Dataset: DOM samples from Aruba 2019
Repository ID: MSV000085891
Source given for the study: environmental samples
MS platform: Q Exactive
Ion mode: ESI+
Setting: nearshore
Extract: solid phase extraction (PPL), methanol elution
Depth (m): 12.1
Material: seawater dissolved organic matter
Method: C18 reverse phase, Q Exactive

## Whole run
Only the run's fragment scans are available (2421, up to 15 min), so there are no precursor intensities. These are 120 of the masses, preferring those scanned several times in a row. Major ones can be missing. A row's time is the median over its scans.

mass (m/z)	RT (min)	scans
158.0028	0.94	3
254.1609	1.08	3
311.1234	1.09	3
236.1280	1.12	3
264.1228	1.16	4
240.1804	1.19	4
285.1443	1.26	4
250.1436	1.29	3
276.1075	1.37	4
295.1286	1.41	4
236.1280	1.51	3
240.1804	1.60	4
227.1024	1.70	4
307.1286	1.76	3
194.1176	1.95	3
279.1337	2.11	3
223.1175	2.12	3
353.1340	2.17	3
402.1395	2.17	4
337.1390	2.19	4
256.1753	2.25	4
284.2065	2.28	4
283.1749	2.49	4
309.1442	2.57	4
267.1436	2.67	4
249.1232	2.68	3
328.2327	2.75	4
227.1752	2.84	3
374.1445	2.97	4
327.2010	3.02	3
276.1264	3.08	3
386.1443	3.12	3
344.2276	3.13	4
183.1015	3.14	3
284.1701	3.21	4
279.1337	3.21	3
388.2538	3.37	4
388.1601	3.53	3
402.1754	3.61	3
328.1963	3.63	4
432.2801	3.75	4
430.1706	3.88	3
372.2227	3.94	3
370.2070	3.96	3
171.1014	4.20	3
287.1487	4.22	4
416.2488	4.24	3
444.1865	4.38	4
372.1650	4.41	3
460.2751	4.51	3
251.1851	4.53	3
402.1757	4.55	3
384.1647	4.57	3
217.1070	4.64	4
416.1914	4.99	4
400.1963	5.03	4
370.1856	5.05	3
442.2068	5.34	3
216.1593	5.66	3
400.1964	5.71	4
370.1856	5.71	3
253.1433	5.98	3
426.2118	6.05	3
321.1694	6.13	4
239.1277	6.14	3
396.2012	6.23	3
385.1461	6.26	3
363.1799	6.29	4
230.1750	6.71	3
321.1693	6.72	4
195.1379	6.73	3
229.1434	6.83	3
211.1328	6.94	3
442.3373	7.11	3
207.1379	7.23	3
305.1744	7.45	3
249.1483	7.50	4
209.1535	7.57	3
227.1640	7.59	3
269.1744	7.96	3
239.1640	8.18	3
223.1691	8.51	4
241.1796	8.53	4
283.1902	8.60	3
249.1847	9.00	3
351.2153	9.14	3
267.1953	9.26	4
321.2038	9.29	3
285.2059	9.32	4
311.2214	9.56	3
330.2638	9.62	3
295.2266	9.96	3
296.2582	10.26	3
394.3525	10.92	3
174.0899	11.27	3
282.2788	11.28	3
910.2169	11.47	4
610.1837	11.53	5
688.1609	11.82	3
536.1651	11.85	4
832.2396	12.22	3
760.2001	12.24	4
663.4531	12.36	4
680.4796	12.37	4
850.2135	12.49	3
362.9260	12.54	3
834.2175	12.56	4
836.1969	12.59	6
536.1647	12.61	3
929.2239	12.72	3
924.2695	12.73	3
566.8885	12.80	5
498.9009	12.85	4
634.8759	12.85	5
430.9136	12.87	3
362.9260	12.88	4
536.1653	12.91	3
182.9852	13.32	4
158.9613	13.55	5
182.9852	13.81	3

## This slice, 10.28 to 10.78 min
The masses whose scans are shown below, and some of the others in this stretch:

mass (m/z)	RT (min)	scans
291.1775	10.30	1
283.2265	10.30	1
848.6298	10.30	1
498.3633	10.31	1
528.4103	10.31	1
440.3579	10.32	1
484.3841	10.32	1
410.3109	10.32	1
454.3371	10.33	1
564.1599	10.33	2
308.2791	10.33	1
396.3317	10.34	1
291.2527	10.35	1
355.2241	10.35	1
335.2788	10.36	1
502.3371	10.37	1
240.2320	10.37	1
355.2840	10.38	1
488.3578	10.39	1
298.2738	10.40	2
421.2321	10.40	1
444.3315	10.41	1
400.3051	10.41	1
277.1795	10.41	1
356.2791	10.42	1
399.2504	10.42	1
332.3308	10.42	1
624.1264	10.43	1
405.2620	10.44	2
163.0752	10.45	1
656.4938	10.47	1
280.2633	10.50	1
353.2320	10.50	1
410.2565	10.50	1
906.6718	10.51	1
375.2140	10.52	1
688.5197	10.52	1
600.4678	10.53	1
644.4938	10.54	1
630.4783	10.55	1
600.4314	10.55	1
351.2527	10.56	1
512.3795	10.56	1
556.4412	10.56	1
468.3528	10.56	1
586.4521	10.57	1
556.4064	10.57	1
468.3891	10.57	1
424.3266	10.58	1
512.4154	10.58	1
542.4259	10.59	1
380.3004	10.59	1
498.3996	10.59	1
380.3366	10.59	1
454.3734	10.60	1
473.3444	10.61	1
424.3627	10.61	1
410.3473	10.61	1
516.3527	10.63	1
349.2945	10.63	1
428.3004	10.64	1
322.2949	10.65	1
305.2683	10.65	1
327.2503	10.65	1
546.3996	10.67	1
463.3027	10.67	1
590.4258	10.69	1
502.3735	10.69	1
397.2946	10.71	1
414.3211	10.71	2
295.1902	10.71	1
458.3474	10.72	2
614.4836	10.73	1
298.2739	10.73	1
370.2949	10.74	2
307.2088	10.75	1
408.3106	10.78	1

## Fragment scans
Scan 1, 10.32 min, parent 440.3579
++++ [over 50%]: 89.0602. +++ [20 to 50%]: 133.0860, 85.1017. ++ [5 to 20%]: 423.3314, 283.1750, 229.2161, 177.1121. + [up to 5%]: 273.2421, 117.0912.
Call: Ion C22H50NO7+, likely [M+NH4]+ of C22H46O7; structure open. Likely class: Organooxygen compounds.
Peaks:
- m/z 423.3314 C22H47O7+ (NH3 lost)
- m/z 283.1750 C12H27O7+
- m/z 229.2161 C14H29O2+
- m/z 177.1121 C8H17O4+
- m/z 133.0860 C6H13O3+
- m/z 89.0602 C4H9O2+
- m/z 85.1017 C6H13+
Chance of each structure for C22H46O7 [M+NH4]+:
- CCCCCCCCCCOCCOCCOCCOCCOCCOCCO 45%
- CC(C)CCCCCCCOCCOCCOCCOCCOCCOCCO 6%
- none of these 49%

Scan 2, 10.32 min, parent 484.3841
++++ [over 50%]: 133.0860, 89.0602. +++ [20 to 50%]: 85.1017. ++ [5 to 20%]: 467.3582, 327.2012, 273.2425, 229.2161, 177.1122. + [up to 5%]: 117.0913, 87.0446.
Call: [M+NH4]+ of C24H50O8; a weak lead is CCCCCCCCCCOCCOCCOCCOCCOCCOCCOCCO or something close to it. Likely class: Organooxygen compounds.
Peaks:
- m/z 467.3582 C24H51O8+ (NH3 lost)
- m/z 327.2012 C14H31O8+
- m/z 229.2161 C14H29O2+
- m/z 177.1122 C8H17O4+
- m/z 133.0860 C6H13O3+
- m/z 117.0913 C6H13O2+
- m/z 89.0602 C4H9O2+
- m/z 87.0446 C4H7O2+
- m/z 85.1017 C6H13+

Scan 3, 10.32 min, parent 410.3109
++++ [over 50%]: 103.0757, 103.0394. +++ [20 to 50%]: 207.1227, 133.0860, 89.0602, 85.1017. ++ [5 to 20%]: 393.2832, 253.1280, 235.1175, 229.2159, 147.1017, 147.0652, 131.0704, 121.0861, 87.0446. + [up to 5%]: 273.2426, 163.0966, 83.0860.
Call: [M+NH4]+ of C20H40O7; a weak lead is 2-[2-[2-[2-(2-decoxyethoxy)ethoxy]ethoxy]ethoxy]acetic acid, CCCCCCCCCCOCCOCCOCCOCCOCC(=O)O or something close to it. Likely class: Carboxylic acids and derivatives.
Peaks:
- m/z 273.2426 C16H33O3+
- m/z 253.1280 C10H21O7+
- m/z 229.2159 C14H29O2+
- m/z 207.1227 C9H19O5+
- m/z 163.0966 C7H15O4+
- m/z 147.1017 C7H15O3+
- m/z 147.0652 C6H11O4+
- m/z 133.0860 C6H13O3+
- m/z 131.0704 C6H11O3+
- m/z 121.0861 C5H13O3+
- m/z 103.0757 C5H11O2+
- m/z 103.0394 C4H7O3+
- m/z 89.0602 C4H9O2+
- m/z 87.0446 C4H7O2+
- m/z 85.1017 C6H13+

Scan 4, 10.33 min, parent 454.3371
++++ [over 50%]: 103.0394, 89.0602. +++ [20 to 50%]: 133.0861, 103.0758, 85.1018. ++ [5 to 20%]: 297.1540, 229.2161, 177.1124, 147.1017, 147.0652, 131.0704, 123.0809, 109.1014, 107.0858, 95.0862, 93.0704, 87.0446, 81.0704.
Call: [M+NH4]+ of C22H44O8; a weak lead is CCCCCCCCCCOCCOCCOCCOCCOCCOCC(=O)O or something close to it.
Peaks:
- m/z 297.1540 C12H25O8+
- m/z 229.2161 C14H29O2+
- m/z 177.1124 C8H17O4+
- m/z 147.1017 C7H15O3+
- m/z 147.0652 C6H11O4+
- m/z 133.0861 C6H13O3+
- m/z 131.0704 C6H11O3+
- m/z 123.0809 C8H11O+
- m/z 109.1014 C8H13+
- m/z 107.0858 C8H11+
- m/z 103.0758 C5H11O2+
- m/z 103.0394 C4H7O3+
- m/z 95.0862 C7H11+
- m/z 93.0704 C7H9+
- m/z 89.0602 C4H9O2+
- m/z 87.0446 C4H7O2+
- m/z 85.1018 C6H13+
- m/z 81.0704 C6H9+

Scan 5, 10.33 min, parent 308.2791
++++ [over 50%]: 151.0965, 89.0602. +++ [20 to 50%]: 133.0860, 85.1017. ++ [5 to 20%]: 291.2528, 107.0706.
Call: [M+NH4]+ of C16H34O4; a weak lead is 2-[2-(2-decoxyethoxy)ethoxy]ethanol, CCCCCCCCCCOCCOCCOCCO or something close to it. Likely class: Organooxygen compounds.
Peaks:
- m/z 291.2528 C16H35O4+ (NH3 lost)
- m/z 151.0965 C6H15O4+
- m/z 107.0706 C4H11O3+
- m/z 85.1017 C6H13+

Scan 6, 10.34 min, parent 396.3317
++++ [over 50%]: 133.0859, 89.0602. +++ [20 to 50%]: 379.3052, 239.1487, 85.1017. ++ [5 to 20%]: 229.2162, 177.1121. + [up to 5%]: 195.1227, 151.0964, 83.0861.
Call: [M+NH4]+ of C20H42O6; a weak lead is 2-[2-[2-[2-(2-decoxyethoxy)ethoxy]ethoxy]ethoxy]ethanol, CCCCCCCCCCOCCOCCOCCOCCOCCO or something close to it. Likely class: Organooxygen compounds.
Peaks:
- m/z 379.3052 C20H43O6+ (NH3 lost)
- m/z 239.1487 C10H23O6+
- m/z 177.1121 C8H17O4+
- m/z 151.0964 C6H15O4+
- m/z 133.0859 C6H13O3+
- m/z 89.0602 C4H9O2+
- m/z 85.1017 C6H13+

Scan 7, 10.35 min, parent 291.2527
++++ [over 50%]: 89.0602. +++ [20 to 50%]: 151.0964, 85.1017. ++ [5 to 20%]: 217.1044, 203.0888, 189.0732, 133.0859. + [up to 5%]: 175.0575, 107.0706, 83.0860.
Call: Comes out with scan 5, and the two masses fit one molecule, C16H34O4, as [M+NH4]+ there and [M+H]+ here. [M+H]+ of C16H34O4; a weak lead is 2-[2-(2-decoxyethoxy)ethoxy]ethanol, CCCCCCCCCCOCCOCCOCCO or something close to it. Likely class: Organooxygen compounds.
Peaks:
- m/z 151.0964 C6H15O4+
- m/z 107.0706 C4H11O3+
- m/z 85.1017 C6H13+

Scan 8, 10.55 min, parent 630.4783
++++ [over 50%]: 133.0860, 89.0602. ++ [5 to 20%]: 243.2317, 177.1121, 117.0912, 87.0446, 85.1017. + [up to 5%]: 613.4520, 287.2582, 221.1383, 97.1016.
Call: [M+NH4]+ of C31H64O11; a weak lead is CCCCCCCCCCCOCCOCCOCCOCCOCCOCCOCCOCCOCCOCCO or something close to it. Likely class: Organooxygen compounds.
Peaks:
- m/z 287.2582 C17H35O3+
- m/z 243.2317 C15H31O2+
- m/z 177.1121 C8H17O4+
- m/z 133.0860 C6H13O3+
- m/z 117.0912 C6H13O2+
- m/z 89.0602 C4H9O2+
- m/z 87.0446 C4H7O2+
- m/z 85.1017 C6H13+

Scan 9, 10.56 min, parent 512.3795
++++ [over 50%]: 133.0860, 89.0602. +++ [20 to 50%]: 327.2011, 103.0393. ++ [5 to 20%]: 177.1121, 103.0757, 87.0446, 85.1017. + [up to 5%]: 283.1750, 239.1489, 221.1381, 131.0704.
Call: Ion C25H54NO9+, likely [M+NH4]+ of C25H50O9; structure open. A better scan would help confirm this.
Peaks:
- m/z 327.2011 C14H31O8+
- m/z 177.1121 C8H17O4+
- m/z 133.0860 C6H13O3+
- m/z 103.0757 C5H11O2+
- m/z 103.0393 C4H7O3+
- m/z 89.0602 C4H9O2+
- m/z 87.0446 C4H7O2+
- m/z 85.1017 C6H13+
Chance of each structure for C25H50O9 [M+NH4]+:
- CCCCCCCCCCCOCCOCCOCCOCCOCCOCCOCC(=O)O 35%
- none of these 65%

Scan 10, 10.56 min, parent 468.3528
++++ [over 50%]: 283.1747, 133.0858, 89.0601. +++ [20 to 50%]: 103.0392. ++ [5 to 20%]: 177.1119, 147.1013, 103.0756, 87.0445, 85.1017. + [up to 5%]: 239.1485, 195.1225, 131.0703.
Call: [M+NH4]+ of C23H46O8; a weak lead is CCCCCCCCCCCOCCOCCOCCOCCOCCOCC(=O)O or something close to it.
Peaks:
- m/z 283.1747 C12H27O7+
- m/z 195.1225 C8H19O5+
- m/z 177.1119 C8H17O4+
- m/z 147.1013 C7H15O3+
- m/z 133.0858 C6H13O3+
- m/z 103.0756 C5H11O2+
- m/z 103.0392 C4H7O3+
- m/z 89.0601 C4H9O2+
- m/z 87.0445 C4H7O2+
- m/z 85.1017 C6H13+

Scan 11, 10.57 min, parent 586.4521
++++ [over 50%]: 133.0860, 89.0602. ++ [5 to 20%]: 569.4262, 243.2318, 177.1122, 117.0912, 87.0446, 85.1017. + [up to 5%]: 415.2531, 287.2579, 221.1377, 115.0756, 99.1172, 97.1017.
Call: [M+NH4]+ of C29H60O10; a weak lead is CCCCCCCCCCCOCCOCCOCCOCCOCCOCCOCCOCCOCCO or something close to it. Likely class: Organooxygen compounds.
Peaks:
- m/z 569.4262 C29H61O10+ (NH3 lost)
- m/z 415.2531 C18H39O10+
- m/z 287.2579 C17H35O3+
- m/z 243.2318 C15H31O2+
- m/z 177.1122 C8H17O4+
- m/z 133.0860 C6H13O3+
- m/z 117.0912 C6H13O2+
- m/z 89.0602 C4H9O2+
- m/z 87.0446 C4H7O2+
- m/z 85.1017 C6H13+

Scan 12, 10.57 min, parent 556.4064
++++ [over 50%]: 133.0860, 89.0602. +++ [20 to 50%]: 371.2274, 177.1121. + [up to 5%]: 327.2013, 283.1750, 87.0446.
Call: Ion C27H58NO10+, likely [M+NH4]+ of C27H54O10; structure open. Likely class: Carboxylic acids and derivatives.
Peaks:
- m/z 371.2274 C16H35O9+
- m/z 283.1750 C12H27O7+
- m/z 177.1121 C8H17O4+
- m/z 133.0860 C6H13O3+
- m/z 89.0602 C4H9O2+
- m/z 87.0446 C4H7O2+
Chance of each structure for C27H54O10 [M+NH4]+:
- CCCCCCCCCCCOCCOCCOCCOCCOCCOCCOCCOCC(=O)O 45%
- none of these 55%

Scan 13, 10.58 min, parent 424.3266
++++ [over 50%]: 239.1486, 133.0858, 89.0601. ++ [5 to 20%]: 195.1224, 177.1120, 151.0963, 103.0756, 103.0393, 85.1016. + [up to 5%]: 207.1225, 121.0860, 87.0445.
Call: [M+NH4]+ of C21H42O7; a weak lead is CCCCCCCCCCCOCCOCCOCCOCCOCC(=O)O or something close to it. Likely class: Carboxylic acids and derivatives.
Peaks:
- m/z 239.1486 C10H23O6+
- m/z 195.1224 C8H19O5+
- m/z 177.1120 C8H17O4+
- m/z 151.0963 C6H15O4+
- m/z 133.0858 C6H13O3+
- m/z 103.0756 C5H11O2+
- m/z 103.0393 C4H7O3+
- m/z 89.0601 C4H9O2+
- m/z 87.0445 C4H7O2+
- m/z 85.1016 C6H13+
Chance of each structure for C21H42O7 [M+NH4]+:
- CCCCCCCCCCCOCCOCCOCCOCCOCC(=O)O 34%
- CCCCCCCCCCCOC(=O)COCCOCCOCCOCCO (in silico) 3%
- none of these 63%

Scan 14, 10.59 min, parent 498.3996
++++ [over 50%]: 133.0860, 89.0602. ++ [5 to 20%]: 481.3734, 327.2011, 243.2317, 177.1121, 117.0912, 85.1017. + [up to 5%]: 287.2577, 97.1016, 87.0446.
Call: [M+NH4]+ of C25H52O8; a weak lead is CCCCCCCCCCCOCCOCCOCCOCCOCCOCCOCCO or something close to it. Likely class: Organooxygen compounds.
Peaks:
- m/z 481.3734 C25H53O8+ (NH3 lost)
- m/z 327.2011 C14H31O8+
- m/z 243.2317 C15H31O2+
- m/z 177.1121 C8H17O4+
- m/z 133.0860 C6H13O3+
- m/z 117.0912 C6H13O2+
- m/z 97.1016 C7H13+
- m/z 89.0602 C4H9O2+
- m/z 85.1017 C6H13+

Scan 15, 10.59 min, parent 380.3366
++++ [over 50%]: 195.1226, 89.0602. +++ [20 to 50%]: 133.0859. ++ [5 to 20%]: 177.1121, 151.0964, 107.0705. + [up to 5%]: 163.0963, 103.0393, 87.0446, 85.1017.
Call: [M+NH4]+ of C20H42O5; a weak lead is 3,6,9,12-Tetraoxatetracosan-1-ol, CCCCCCCCCCCCOCCOCCOCCOCCO or something close to it. Likely class: Organooxygen compounds.
Peaks:
- m/z 195.1226 C8H19O5+
- m/z 151.0964 C6H15O4+
- m/z 107.0705 C4H11O3+
- m/z 85.1017 C6H13+

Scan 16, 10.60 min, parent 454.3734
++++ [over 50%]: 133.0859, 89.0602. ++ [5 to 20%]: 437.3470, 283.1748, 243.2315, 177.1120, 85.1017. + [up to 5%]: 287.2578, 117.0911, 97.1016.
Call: [M+NH4]+ of C23H48O7; a weak lead is CCCCCCCCCCCOCCOCCOCCOCCOCCOCCO or something close to it. Likely class: Organooxygen compounds.
Peaks:
- m/z 437.3470 C23H49O7+ (NH3 lost)
- m/z 283.1748 C12H27O7+
- m/z 243.2315 C15H31O2+
- m/z 177.1120 C8H17O4+
- m/z 133.0859 C6H13O3+
- m/z 89.0602 C4H9O2+
- m/z 85.1017 C6H13+

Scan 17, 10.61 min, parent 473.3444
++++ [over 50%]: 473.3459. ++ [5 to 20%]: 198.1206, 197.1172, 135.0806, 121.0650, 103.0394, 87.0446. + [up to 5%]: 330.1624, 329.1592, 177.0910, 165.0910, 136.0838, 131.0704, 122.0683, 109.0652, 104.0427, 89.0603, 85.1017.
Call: Ion C24H50NaO7+, likely [M+Na]+ of C24H50O7; structure open. Likely class: Organooxygen compounds. This ion alone may not settle the call.
Peaks:
- m/z 473.3459 C24H50NaO7+ (precursor)
- m/z 197.1172 C11H17O3+
- m/z 177.0910 C11H13O2+
- m/z 165.0910 C10H13O2+
- m/z 135.0806 C9H11O+
- m/z 131.0704 C6H11O3+
- m/z 121.0650 C8H9O+
- m/z 109.0652 C7H9O+
- m/z 103.0394 C4H7O3+
- m/z 87.0446 C4H7O2+
- m/z 85.1017 C6H13+

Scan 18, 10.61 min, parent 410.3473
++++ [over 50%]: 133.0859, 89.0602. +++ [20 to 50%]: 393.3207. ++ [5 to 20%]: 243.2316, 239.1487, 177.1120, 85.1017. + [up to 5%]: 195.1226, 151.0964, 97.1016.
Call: [M+NH4]+ of C21H44O6; a weak lead is 2-[2-[2-[2-(2-undecoxyethoxy)ethoxy]ethoxy]ethoxy]ethanol, CCCCCCCCCCCOCCOCCOCCOCCOCCO or something close to it. Likely class: Organooxygen compounds.
Peaks:
- m/z 393.3207 C21H45O6+ (NH3 lost)
- m/z 239.1487 C10H23O6+
- m/z 151.0964 C6H15O4+
- m/z 85.1017 C6H13+

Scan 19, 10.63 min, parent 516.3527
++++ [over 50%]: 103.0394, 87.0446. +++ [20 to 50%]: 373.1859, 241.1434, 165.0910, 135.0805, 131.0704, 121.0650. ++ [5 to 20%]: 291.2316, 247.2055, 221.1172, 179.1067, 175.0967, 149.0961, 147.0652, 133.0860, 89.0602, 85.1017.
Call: [M+NH4]+ of C27H46O8; a weak lead is CCCCCCCCCc1ccc(OCCOCCOCCOCCOCCOCC(=O)O)cc1 or something close to it.
Peaks:
- m/z 373.1859 C18H29O8+
- m/z 291.2316 C19H31O2+
- m/z 247.2055 C17H27O+
- m/z 241.1434 C13H21O4+
- m/z 221.1172 C13H17O3+
- m/z 179.1067 C11H15O2+
- m/z 175.0967 C8H15O4+
- m/z 165.0910 C10H13O2+
- m/z 149.0961 C10H13O+
- m/z 147.0652 C6H11O4+
- m/z 135.0805 C9H11O+
- m/z 131.0704 C6H11O3+
- m/z 121.0650 C8H9O+
- m/z 103.0394 C4H7O3+
- m/z 87.0446 C4H7O2+
- m/z 85.1017 C6H13+
Chance of each structure for C27H46O8 [M+NH4]+:
- CCCCCCCCCc1ccc(OCCOCCOCCOCCOCCOCC(=O)O)cc1 42%
- CCC(C)CCC(CC)c1ccc(OCCOCCOCCOCCOCCOCC(=O)O)cc1 8%
- none of these 50%

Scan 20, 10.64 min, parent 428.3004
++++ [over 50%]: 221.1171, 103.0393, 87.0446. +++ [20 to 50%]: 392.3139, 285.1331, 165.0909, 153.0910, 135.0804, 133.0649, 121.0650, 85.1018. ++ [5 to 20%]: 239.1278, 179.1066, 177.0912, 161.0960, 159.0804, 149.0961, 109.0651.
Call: [M+NH4]+ of C23H38O6; a weak lead is 2-[2-[2-[2-(4-nonylphenoxy)ethoxy]ethoxy]ethoxy]acetic acid, CCCCCCCCCc1ccc(OCCOCCOCCOCC(=O)O)cc1 or something close to it.
Peaks:
- m/z 285.1331 C14H21O6+
- m/z 239.1278 C13H19O4+
- m/z 221.1171 C13H17O3+
- m/z 179.1066 C11H15O2+
- m/z 177.0912 C11H13O2+
- m/z 165.0909 C10H13O2+
- m/z 161.0960 C11H13O+
- m/z 159.0804 C11H11O+
- m/z 153.0910 C9H13O2+
- m/z 149.0961 C10H13O+
- m/z 135.0804 C9H11O+
- m/z 133.0649 C9H9O+
- m/z 121.0650 C8H9O+
- m/z 109.0651 C7H9O+
- m/z 103.0393 C4H7O3+
- m/z 87.0446 C4H7O2+
- m/z 85.1018 C6H13+
Chance of each structure for C23H38O6 [M+NH4]+:
- 2-[2-[2-[2-(4-nonylphenoxy)ethoxy]ethoxy]ethoxy]acetic acid, CCCCCCCCCc1ccc(OCCOCCOCCOCC(=O)O)cc1 13%
- CCC(C)CCC(CC)c1ccc(OCCOCCOCCOCC(=O)O)cc1 4%
- none of these 83%

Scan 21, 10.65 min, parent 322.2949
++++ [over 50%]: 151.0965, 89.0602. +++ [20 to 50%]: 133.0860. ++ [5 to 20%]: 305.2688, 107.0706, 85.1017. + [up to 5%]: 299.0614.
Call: [M+NH4]+ of C17H36O4; a weak lead is 2-[2-(2-undecoxyethoxy)ethoxy]ethanol, CCCCCCCCCCCOCCOCCOCCO or something close to it. Likely class: Organooxygen compounds.
Peaks:
- m/z 305.2688 C17H37O4+ (NH3 lost)
- m/z 151.0965 C6H15O4+
- m/z 107.0706 C4H11O3+
- m/z 85.1017 C6H13+

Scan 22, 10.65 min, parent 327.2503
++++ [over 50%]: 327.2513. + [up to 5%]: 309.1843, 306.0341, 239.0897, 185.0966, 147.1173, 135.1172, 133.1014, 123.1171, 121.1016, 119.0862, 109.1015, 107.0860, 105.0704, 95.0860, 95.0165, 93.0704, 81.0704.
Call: Elutes with scan 21, and the two masses fit one molecule, C17H36O4, as [M+NH4]+ there and [M+Na]+ here. [M+Na]+ of C17H36O4; a weak lead is 2-[2-(2-undecoxyethoxy)ethoxy]ethanol, CCCCCCCCCCCOCCOCCOCCO or something close to it. Likely class: Organooxygen compounds. This ion alone may not settle the call.
Peaks:
- m/z 327.2513 C17H36NaO4+ (precursor)
- m/z 147.1173 C11H15+
- m/z 135.1172 C10H15+
- m/z 133.1014 C10H13+
- m/z 123.1171 C9H15+
- m/z 121.1016 C9H13+
- m/z 119.0862 C9H11+
- m/z 109.1015 C8H13+
- m/z 107.0860 C8H11+
- m/z 105.0704 C8H9+
- m/z 95.0860 C7H11+
- m/z 93.0704 C7H9+
- m/z 81.0704 C6H9+

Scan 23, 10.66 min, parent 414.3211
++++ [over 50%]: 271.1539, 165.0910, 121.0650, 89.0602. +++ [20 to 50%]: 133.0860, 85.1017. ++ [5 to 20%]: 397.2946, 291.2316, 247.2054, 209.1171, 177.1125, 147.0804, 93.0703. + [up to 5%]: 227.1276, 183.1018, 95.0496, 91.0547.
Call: Ion C23H44NO5+, likely [M+NH4]+ of C23H40O5; structure open.
Peaks:
- m/z 397.2946 C23H41O5+ (NH3 lost)
- m/z 271.1539 C14H23O5+
- m/z 209.1171 C12H17O3+
- m/z 183.1018 C10H15O3+
- m/z 165.0910 C10H13O2+
- m/z 147.0804 C10H11O+
- m/z 121.0650 C8H9O+
- m/z 93.0703 C7H9+
- m/z 85.1017 C6H13+

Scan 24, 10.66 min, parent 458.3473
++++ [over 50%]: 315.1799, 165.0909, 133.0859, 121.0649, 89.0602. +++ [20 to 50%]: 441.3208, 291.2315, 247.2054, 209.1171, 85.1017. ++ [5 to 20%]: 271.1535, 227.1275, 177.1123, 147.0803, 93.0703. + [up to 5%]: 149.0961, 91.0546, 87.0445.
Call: Ion C25H48NO6+, likely [M+NH4]+ of C25H44O6; structure open. Likely class: Benzene and substituted derivatives.
Peaks:
- m/z 441.3208 C25H45O6+ (NH3 lost)
- m/z 315.1799 C16H27O6+
- m/z 271.1535 C14H23O5+
- m/z 247.2054 C17H27O+
- m/z 227.1275 C12H19O4+
- m/z 209.1171 C12H17O3+
- m/z 165.0909 C10H13O2+
- m/z 147.0803 C10H11O+
- m/z 121.0649 C8H9O+
- m/z 93.0703 C7H9+
- m/z 91.0546 C7H7+
- m/z 87.0445 C4H7O2+
- m/z 85.1017 C6H13+
Chance of each structure for C25H44O6 [M+NH4]+:
- CCCCCCC(C)(C)c1ccc(OCCOCCOCCOCCOCCO)cc1 28%
- CCCCCCCCCc1ccc(OCCOCCOCCOCCOCCO)cc1 14%
- none of these 58%

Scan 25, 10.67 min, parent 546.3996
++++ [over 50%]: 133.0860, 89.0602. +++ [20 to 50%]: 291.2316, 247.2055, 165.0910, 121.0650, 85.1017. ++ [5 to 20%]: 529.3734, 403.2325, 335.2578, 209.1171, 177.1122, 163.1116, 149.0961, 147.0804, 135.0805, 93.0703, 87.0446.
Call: [M+NH4]+ of C29H52O8; a weak lead is CCCCCCCCCc1ccc(OCCOCCOCCOCCOCCOCCOCCO)cc1 or something close to it. Likely class: Benzene and substituted derivatives.
Peaks:
- m/z 529.3734 C29H53O8+ (NH3 lost)
- m/z 403.2325 C20H35O8+
- m/z 291.2316 C19H31O2+
- m/z 247.2055 C17H27O+
- m/z 209.1171 C12H17O3+
- m/z 165.0910 C10H13O2+
- m/z 163.1116 C11H15O+
- m/z 149.0961 C10H13O+
- m/z 147.0804 C10H11O+
- m/z 135.0805 C9H11O+
- m/z 121.0650 C8H9O+
- m/z 93.0703 C7H9+
- m/z 87.0446 C4H7O2+
- m/z 85.1017 C6H13+
Chance of each structure for C29H52O8 [M+NH4]+:
- CCCCCCCCCc1ccc(OCCOCCOCCOCCOCCOCCOCCO)cc1 22%
- CCCCCCC(C)(C)c1ccc(OCCOCCOCCOCCOCCOCCOCCO)cc1 18%
- none of these 60%

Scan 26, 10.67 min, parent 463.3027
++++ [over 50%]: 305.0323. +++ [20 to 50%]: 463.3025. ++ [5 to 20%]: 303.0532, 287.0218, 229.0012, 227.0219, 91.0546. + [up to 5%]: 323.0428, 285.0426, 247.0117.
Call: Elutes with scan 24, and together they fit one molecule, C25H44O6, as [M+NH4]+ there and [M+Na]+ here. That would make the ion C25H44NaO6+.

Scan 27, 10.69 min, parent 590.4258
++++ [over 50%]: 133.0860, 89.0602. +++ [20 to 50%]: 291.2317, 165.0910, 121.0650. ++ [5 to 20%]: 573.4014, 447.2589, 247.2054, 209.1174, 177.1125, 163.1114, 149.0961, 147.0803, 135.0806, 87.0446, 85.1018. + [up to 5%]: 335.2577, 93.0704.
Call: [M+NH4]+ of C31H56O9; a weak lead is CCCCCCCCCc1ccc(OCCOCCOCCOCCOCCOCCOCCOCCO)cc1 or something close to it. Likely class: Phenol ethers.
Peaks:
- m/z 573.4014 C31H57O9+ (NH3 lost)
- m/z 447.2589 C22H39O9+
- m/z 291.2317 C19H31O2+
- m/z 247.2054 C17H27O+
- m/z 209.1174 C12H17O3+
- m/z 165.0910 C10H13O2+
- m/z 163.1114 C11H15O+
- m/z 149.0961 C10H13O+
- m/z 147.0803 C10H11O+
- m/z 135.0806 C9H11O+
- m/z 121.0650 C8H9O+
- m/z 93.0704 C7H9+
- m/z 87.0446 C4H7O2+
- m/z 85.1018 C6H13+
Chance of each structure for C31H56O9 [M+NH4]+:
- CCCCCCCCCc1ccc(OCCOCCOCCOCCOCCOCCOCCOCCO)cc1 30%
- CCCCCCC(C)(C)c1ccc(OCCOCCOCCOCCOCCOCCOCCOCCO)cc1 20%
- none of these 50%

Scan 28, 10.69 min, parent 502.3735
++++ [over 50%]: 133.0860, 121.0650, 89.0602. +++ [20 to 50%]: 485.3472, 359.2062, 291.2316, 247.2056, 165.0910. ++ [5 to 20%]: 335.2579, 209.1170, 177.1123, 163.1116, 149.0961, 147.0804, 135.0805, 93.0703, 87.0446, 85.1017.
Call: Ion C27H52NO7+, likely [M+NH4]+ of C27H48O7; structure open. Likely class: Benzene and substituted derivatives.
Peaks:
- m/z 485.3472 C27H49O7+ (NH3 lost)
- m/z 359.2062 C18H31O7+
- m/z 247.2056 C17H27O+
- m/z 209.1170 C12H17O3+
- m/z 165.0910 C10H13O2+
- m/z 163.1116 C11H15O+
- m/z 149.0961 C10H13O+
- m/z 147.0804 C10H11O+
- m/z 135.0805 C9H11O+
- m/z 121.0650 C8H9O+
- m/z 93.0703 C7H9+
- m/z 87.0446 C4H7O2+
- m/z 85.1017 C6H13+
Chance of each structure for C27H48O7 [M+NH4]+:
- CCCCCCC(C)(C)c1ccc(OCCOCCOCCOCCOCCOCCO)cc1 21%
- CCCCCCCCCc1ccc(OCCOCCOCCOCCOCCOCCO)cc1 14%
- none of these 65%

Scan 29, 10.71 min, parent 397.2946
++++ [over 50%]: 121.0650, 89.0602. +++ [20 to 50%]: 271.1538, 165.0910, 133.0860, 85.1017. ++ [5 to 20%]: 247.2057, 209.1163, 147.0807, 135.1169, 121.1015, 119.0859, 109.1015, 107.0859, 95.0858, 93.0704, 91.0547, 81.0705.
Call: Elutes with scan 23, and together they fit one molecule, C23H40O5, as [M+NH4]+ there and [M+H]+ here. The ion is then C23H41O5+.
Peaks:
- m/z 271.1538 C14H23O5+
- m/z 247.2057 C17H27O+
- m/z 165.0910 C10H13O2+
- m/z 147.0807 C10H11O+
- m/z 135.1169 C10H15+
- m/z 121.1015 C9H13+
- m/z 121.0650 C8H9O+
- m/z 119.0859 C9H11+
- m/z 109.1015 C8H13+
- m/z 107.0859 C8H11+
- m/z 95.0858 C7H11+
- m/z 93.0704 C7H9+
- m/z 91.0547 C7H7+
- m/z 85.1017 C6H13+
- m/z 81.0705 C6H9+
Chance of each structure for C23H40O5 [M+H]+:
- CCCCCCC(C)(C)c1ccc(OCCOCCOCCOCCO)cc1 25%
- nonoxynol 4, CCCCCCCCCc1ccc(OCCOCCOCCOCCO)cc1 19%
- none of these 56%

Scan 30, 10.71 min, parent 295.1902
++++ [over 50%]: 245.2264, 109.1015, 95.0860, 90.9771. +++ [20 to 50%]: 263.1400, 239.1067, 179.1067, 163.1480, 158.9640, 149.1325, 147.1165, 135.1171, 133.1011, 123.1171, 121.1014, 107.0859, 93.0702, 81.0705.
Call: Ion C17H27O4+, likely [M+H]+ of C17H26O4; structure open.
Peaks:
- m/z 179.1067 C11H15O2+
- m/z 163.1480 C12H19+
- m/z 149.1325 C11H17+
- m/z 147.1165 C11H15+
- m/z 135.1171 C10H15+
- m/z 133.1011 C10H13+
- m/z 123.1171 C9H15+
- m/z 121.1014 C9H13+
- m/z 109.1015 C8H13+
- m/z 107.0859 C8H11+
- m/z 95.0860 C7H11+
- m/z 93.0702 C7H9+
- m/z 81.0705 C6H9+
Chance of each structure for C17H26O4 [M+H]+:
- 6-Gingerol, CCCCCC(O)CC(=O)CCc1ccc(O)c(OC)c1 15%
- none of these 85%

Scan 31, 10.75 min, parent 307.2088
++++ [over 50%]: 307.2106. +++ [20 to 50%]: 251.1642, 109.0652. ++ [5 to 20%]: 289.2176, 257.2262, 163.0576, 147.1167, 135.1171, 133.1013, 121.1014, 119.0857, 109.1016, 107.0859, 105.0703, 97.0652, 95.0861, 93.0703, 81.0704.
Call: Ion formula probably C19H31OS+.
Peaks:
- m/z 307.2106 C19H31OS+ (precursor)
- m/z 257.2262 C19H29+ (H2OS lost)
- m/z 163.0576 C10H11S+
- m/z 147.1167 C11H15+
- m/z 135.1171 C10H15+
- m/z 133.1013 C10H13+
- m/z 121.1014 C9H13+
- m/z 119.0857 C9H11+
- m/z 109.1016 C8H13+
- m/z 109.0652 C7H9O+
- m/z 107.0859 C8H11+
- m/z 105.0703 C8H9+
- m/z 97.0652 C6H9O+
- m/z 95.0861 C7H11+
- m/z 93.0703 C7H9+
- m/z 81.0704 C6H9+
Chance of each structure for C19H30OS [M+H]+:
- Epitiostanol, CC12CCC3C(CCC4CC5SC5CC43C)C1CCC2O 46%
- none of these 54%

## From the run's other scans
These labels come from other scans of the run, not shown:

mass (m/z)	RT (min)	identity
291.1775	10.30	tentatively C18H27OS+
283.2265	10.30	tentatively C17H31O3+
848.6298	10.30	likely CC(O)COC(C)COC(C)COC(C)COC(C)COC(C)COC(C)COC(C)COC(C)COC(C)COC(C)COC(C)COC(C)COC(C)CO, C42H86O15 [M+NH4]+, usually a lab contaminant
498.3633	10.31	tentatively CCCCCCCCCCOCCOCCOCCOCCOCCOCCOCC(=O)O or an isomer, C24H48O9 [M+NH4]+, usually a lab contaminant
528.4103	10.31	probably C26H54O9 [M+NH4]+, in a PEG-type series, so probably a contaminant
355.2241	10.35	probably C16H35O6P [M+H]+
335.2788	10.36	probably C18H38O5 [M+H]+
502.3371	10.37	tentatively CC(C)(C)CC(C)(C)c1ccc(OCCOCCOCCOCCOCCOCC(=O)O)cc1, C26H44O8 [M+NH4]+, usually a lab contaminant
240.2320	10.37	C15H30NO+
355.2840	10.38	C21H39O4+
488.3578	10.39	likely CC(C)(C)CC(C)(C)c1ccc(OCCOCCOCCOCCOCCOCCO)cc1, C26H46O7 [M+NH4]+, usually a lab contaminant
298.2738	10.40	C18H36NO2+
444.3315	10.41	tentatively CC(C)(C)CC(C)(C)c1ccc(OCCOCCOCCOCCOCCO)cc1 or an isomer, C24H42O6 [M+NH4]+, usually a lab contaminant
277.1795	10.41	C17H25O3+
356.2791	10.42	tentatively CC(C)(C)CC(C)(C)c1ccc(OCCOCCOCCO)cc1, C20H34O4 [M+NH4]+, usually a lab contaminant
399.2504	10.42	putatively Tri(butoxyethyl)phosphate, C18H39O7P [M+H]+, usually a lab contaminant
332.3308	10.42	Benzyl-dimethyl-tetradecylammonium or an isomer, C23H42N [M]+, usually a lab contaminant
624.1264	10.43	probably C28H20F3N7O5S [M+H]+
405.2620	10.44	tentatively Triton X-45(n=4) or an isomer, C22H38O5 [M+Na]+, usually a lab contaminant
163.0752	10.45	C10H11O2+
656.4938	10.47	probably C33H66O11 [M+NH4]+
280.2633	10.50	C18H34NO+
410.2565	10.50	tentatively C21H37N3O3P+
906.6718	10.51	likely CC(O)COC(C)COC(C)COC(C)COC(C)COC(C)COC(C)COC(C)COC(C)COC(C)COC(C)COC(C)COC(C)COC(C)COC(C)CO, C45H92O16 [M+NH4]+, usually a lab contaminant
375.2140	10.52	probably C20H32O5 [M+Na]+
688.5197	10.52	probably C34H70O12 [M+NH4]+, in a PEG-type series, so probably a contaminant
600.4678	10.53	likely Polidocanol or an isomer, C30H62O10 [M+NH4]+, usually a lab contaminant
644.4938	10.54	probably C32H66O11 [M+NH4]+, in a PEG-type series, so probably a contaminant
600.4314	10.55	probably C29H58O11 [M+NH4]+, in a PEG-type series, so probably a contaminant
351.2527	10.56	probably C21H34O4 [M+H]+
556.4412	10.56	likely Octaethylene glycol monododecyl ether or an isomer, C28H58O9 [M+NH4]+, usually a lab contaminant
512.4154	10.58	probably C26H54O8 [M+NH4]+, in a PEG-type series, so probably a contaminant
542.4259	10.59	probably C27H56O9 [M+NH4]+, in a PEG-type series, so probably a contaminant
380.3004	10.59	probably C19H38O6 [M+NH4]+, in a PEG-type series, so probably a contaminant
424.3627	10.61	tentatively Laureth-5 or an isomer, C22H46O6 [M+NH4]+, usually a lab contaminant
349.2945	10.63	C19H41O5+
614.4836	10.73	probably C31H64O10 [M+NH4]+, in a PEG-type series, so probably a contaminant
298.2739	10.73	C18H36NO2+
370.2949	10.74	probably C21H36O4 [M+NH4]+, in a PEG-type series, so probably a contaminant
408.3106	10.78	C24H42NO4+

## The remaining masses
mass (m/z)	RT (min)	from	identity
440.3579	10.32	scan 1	probably C22H46O7 [M+NH4]+, in a PEG-type series, so probably a contaminant
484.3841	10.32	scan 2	tentatively CCCCCCCCCCOCCOCCOCCOCCOCCOCCOCCO or an isomer, C24H50O8 [M+NH4]+, usually a lab contaminant
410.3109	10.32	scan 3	tentatively 2-[2-[2-[2-(2-decoxyethoxy)ethoxy]ethoxy]ethoxy]acetic acid or an isomer, C20H40O7 [M+NH4]+, usually a lab contaminant
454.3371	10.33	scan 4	tentatively CCCCCCCCCCOCCOCCOCCOCCOCCOCC(=O)O or an isomer, C22H44O8 [M+NH4]+, usually a lab contaminant
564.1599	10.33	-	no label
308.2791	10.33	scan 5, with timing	probably [M+NH4]+ of the molecule that gives 291.2527 (tentatively 2-[2-(2-decoxyethoxy)ethoxy]ethanol or an isomer), usually a lab contaminant
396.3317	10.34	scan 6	tentatively 2-[2-[2-[2-(2-decoxyethoxy)ethoxy]ethoxy]ethoxy]ethanol or an isomer, C20H42O6 [M+NH4]+, usually a lab contaminant
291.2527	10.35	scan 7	tentatively 2-[2-(2-decoxyethoxy)ethoxy]ethanol or an isomer, C16H34O4 [M+H]+, usually a lab contaminant
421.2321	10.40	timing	probably [M+Na]+ of the molecule that gives 399.2504 (putatively Tri(butoxyethyl)phosphate), usually a lab contaminant
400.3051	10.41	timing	probably [M+NH4]+ of the molecule that gives 405.2620 (tentatively Triton X-45(n=4) or an isomer), usually a lab contaminant
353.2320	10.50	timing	probably [M+H]+ of the molecule that gives 375.2140 (C20H32O5)
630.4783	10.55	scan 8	tentatively CCCCCCCCCCCOCCOCCOCCOCCOCCOCCOCCOCCOCCOCCO or an isomer, C31H64O11 [M+NH4]+, usually a lab contaminant
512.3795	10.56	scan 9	probably C25H50O9 [M+NH4]+, in a PEG-type series, so probably a contaminant
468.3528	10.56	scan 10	tentatively CCCCCCCCCCCOCCOCCOCCOCCOCCOCC(=O)O or an isomer, C23H46O8 [M+NH4]+, usually a lab contaminant
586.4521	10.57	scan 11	tentatively CCCCCCCCCCCOCCOCCOCCOCCOCCOCCOCCOCCOCCO or an isomer, C29H60O10 [M+NH4]+, usually a lab contaminant
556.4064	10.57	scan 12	probably C27H54O10 [M+NH4]+, in a PEG-type series, so probably a contaminant
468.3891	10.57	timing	probably [M+NH4]+ of the molecule that gives 473.3444 (C24H50O7)
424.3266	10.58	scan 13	tentatively CCCCCCCCCCCOCCOCCOCCOCCOCC(=O)O or an isomer, C21H42O7 [M+NH4]+, usually a lab contaminant
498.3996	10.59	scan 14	tentatively CCCCCCCCCCCOCCOCCOCCOCCOCCOCCOCCO or an isomer, C25H52O8 [M+NH4]+, usually a lab contaminant
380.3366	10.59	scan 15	tentatively 3,6,9,12-Tetraoxatetracosan-1-ol or an isomer, C20H42O5 [M+NH4]+, usually a lab contaminant
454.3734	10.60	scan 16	tentatively CCCCCCCCCCCOCCOCCOCCOCCOCCOCCO or an isomer, C23H48O7 [M+NH4]+, usually a lab contaminant
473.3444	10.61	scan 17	probably C24H50O7 [M+Na]+
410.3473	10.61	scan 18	tentatively 2-[2-[2-[2-(2-undecoxyethoxy)ethoxy]ethoxy]ethoxy]ethanol or an isomer, C21H44O6 [M+NH4]+, usually a lab contaminant
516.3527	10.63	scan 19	tentatively CCCCCCCCCc1ccc(OCCOCCOCCOCCOCCOCC(=O)O)cc1 or an isomer, C27H46O8 [M+NH4]+, usually a lab contaminant
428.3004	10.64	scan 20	tentatively 2-[2-[2-[2-(4-nonylphenoxy)ethoxy]ethoxy]ethoxy]acetic acid or an isomer, C23H38O6 [M+NH4]+, usually a lab contaminant
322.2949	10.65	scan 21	tentatively 2-[2-(2-undecoxyethoxy)ethoxy]ethanol or an isomer, C17H36O4 [M+NH4]+, usually a lab contaminant
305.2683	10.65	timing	probably [M+H]+ of the molecule that gives 322.2949 (tentatively 2-[2-(2-undecoxyethoxy)ethoxy]ethanol or an isomer), usually a lab contaminant
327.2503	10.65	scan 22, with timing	probably [M+Na]+ of the molecule that gives 322.2949 (tentatively 2-[2-(2-undecoxyethoxy)ethoxy]ethanol or an isomer), usually a lab contaminant
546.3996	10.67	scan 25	tentatively CCCCCCCCCc1ccc(OCCOCCOCCOCCOCCOCCOCCO)cc1 or an isomer, C29H52O8 [M+NH4]+, usually a lab contaminant
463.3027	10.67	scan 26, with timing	probably [M+Na]+ of the molecule that gives 458.3474 (C25H44O6), in a PEG-type series, so probably a contaminant
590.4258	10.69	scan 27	tentatively CCCCCCCCCc1ccc(OCCOCCOCCOCCOCCOCCOCCOCCO)cc1 or an isomer, C31H56O9 [M+NH4]+, usually a lab contaminant
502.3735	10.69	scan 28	probably C27H48O7 [M+NH4]+, in a PEG-type series, so probably a contaminant
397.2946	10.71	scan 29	probably C23H40O5 [M+H]+
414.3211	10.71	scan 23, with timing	probably [M+NH4]+ of the molecule that gives 397.2946 (C23H40O5)
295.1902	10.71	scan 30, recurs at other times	probably C17H26O4 [M+H]+ (perhaps background, or a peak's tail)
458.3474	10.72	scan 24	probably C25H44O6 [M+NH4]+, in a PEG-type series, so probably a contaminant
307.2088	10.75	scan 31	tentatively C19H31OS+

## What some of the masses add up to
- At 10.35 min, 2 masses probably come from one molecule, tentatively 2-[2-(2-decoxyethoxy)ethoxy]ethanol or an isomer (C16H34O4), usually a lab contaminant: 291.2527 [M+H]+ and 308.2791 [M+NH4]+.
- At 10.42 min, 2 masses probably come from one molecule, putatively Tri(butoxyethyl)phosphate (C18H39O7P), usually a lab contaminant: 399.2504 [M+H]+ and 421.2321 [M+Na]+.
- At 10.44 min, 2 masses probably come from one molecule, tentatively Triton X-45(n=4) or an isomer (C22H38O5), usually a lab contaminant: 405.2620 [M+Na]+ and 400.3051 [M+NH4]+.
- At 10.52 min, 2 masses probably come from one molecule, C20H32O5: 375.2140 [M+Na]+ and 353.2320 [M+H]+.
- At 10.61 min, 2 masses probably come from one molecule, C24H50O7: 473.3444 [M+Na]+ and 468.3891 [M+NH4]+.
- At 10.65 min, 3 masses probably come from one molecule, tentatively 2-[2-(2-undecoxyethoxy)ethoxy]ethanol or an isomer (C17H36O4), usually a lab contaminant: 322.2949 [M+NH4]+, 305.2683 [M+H]+ and 327.2503 [M+Na]+.
- At 10.71 min, 2 masses probably come from one molecule, C23H40O5: 397.2946 [M+H]+ and 414.3211 [M+NH4]+.
- At 10.72 min, 2 masses probably come from one molecule, C25H44O6, in a PEG-type series, so probably a contaminant: 458.3474 [M+NH4]+ and 463.3027 [M+Na]+.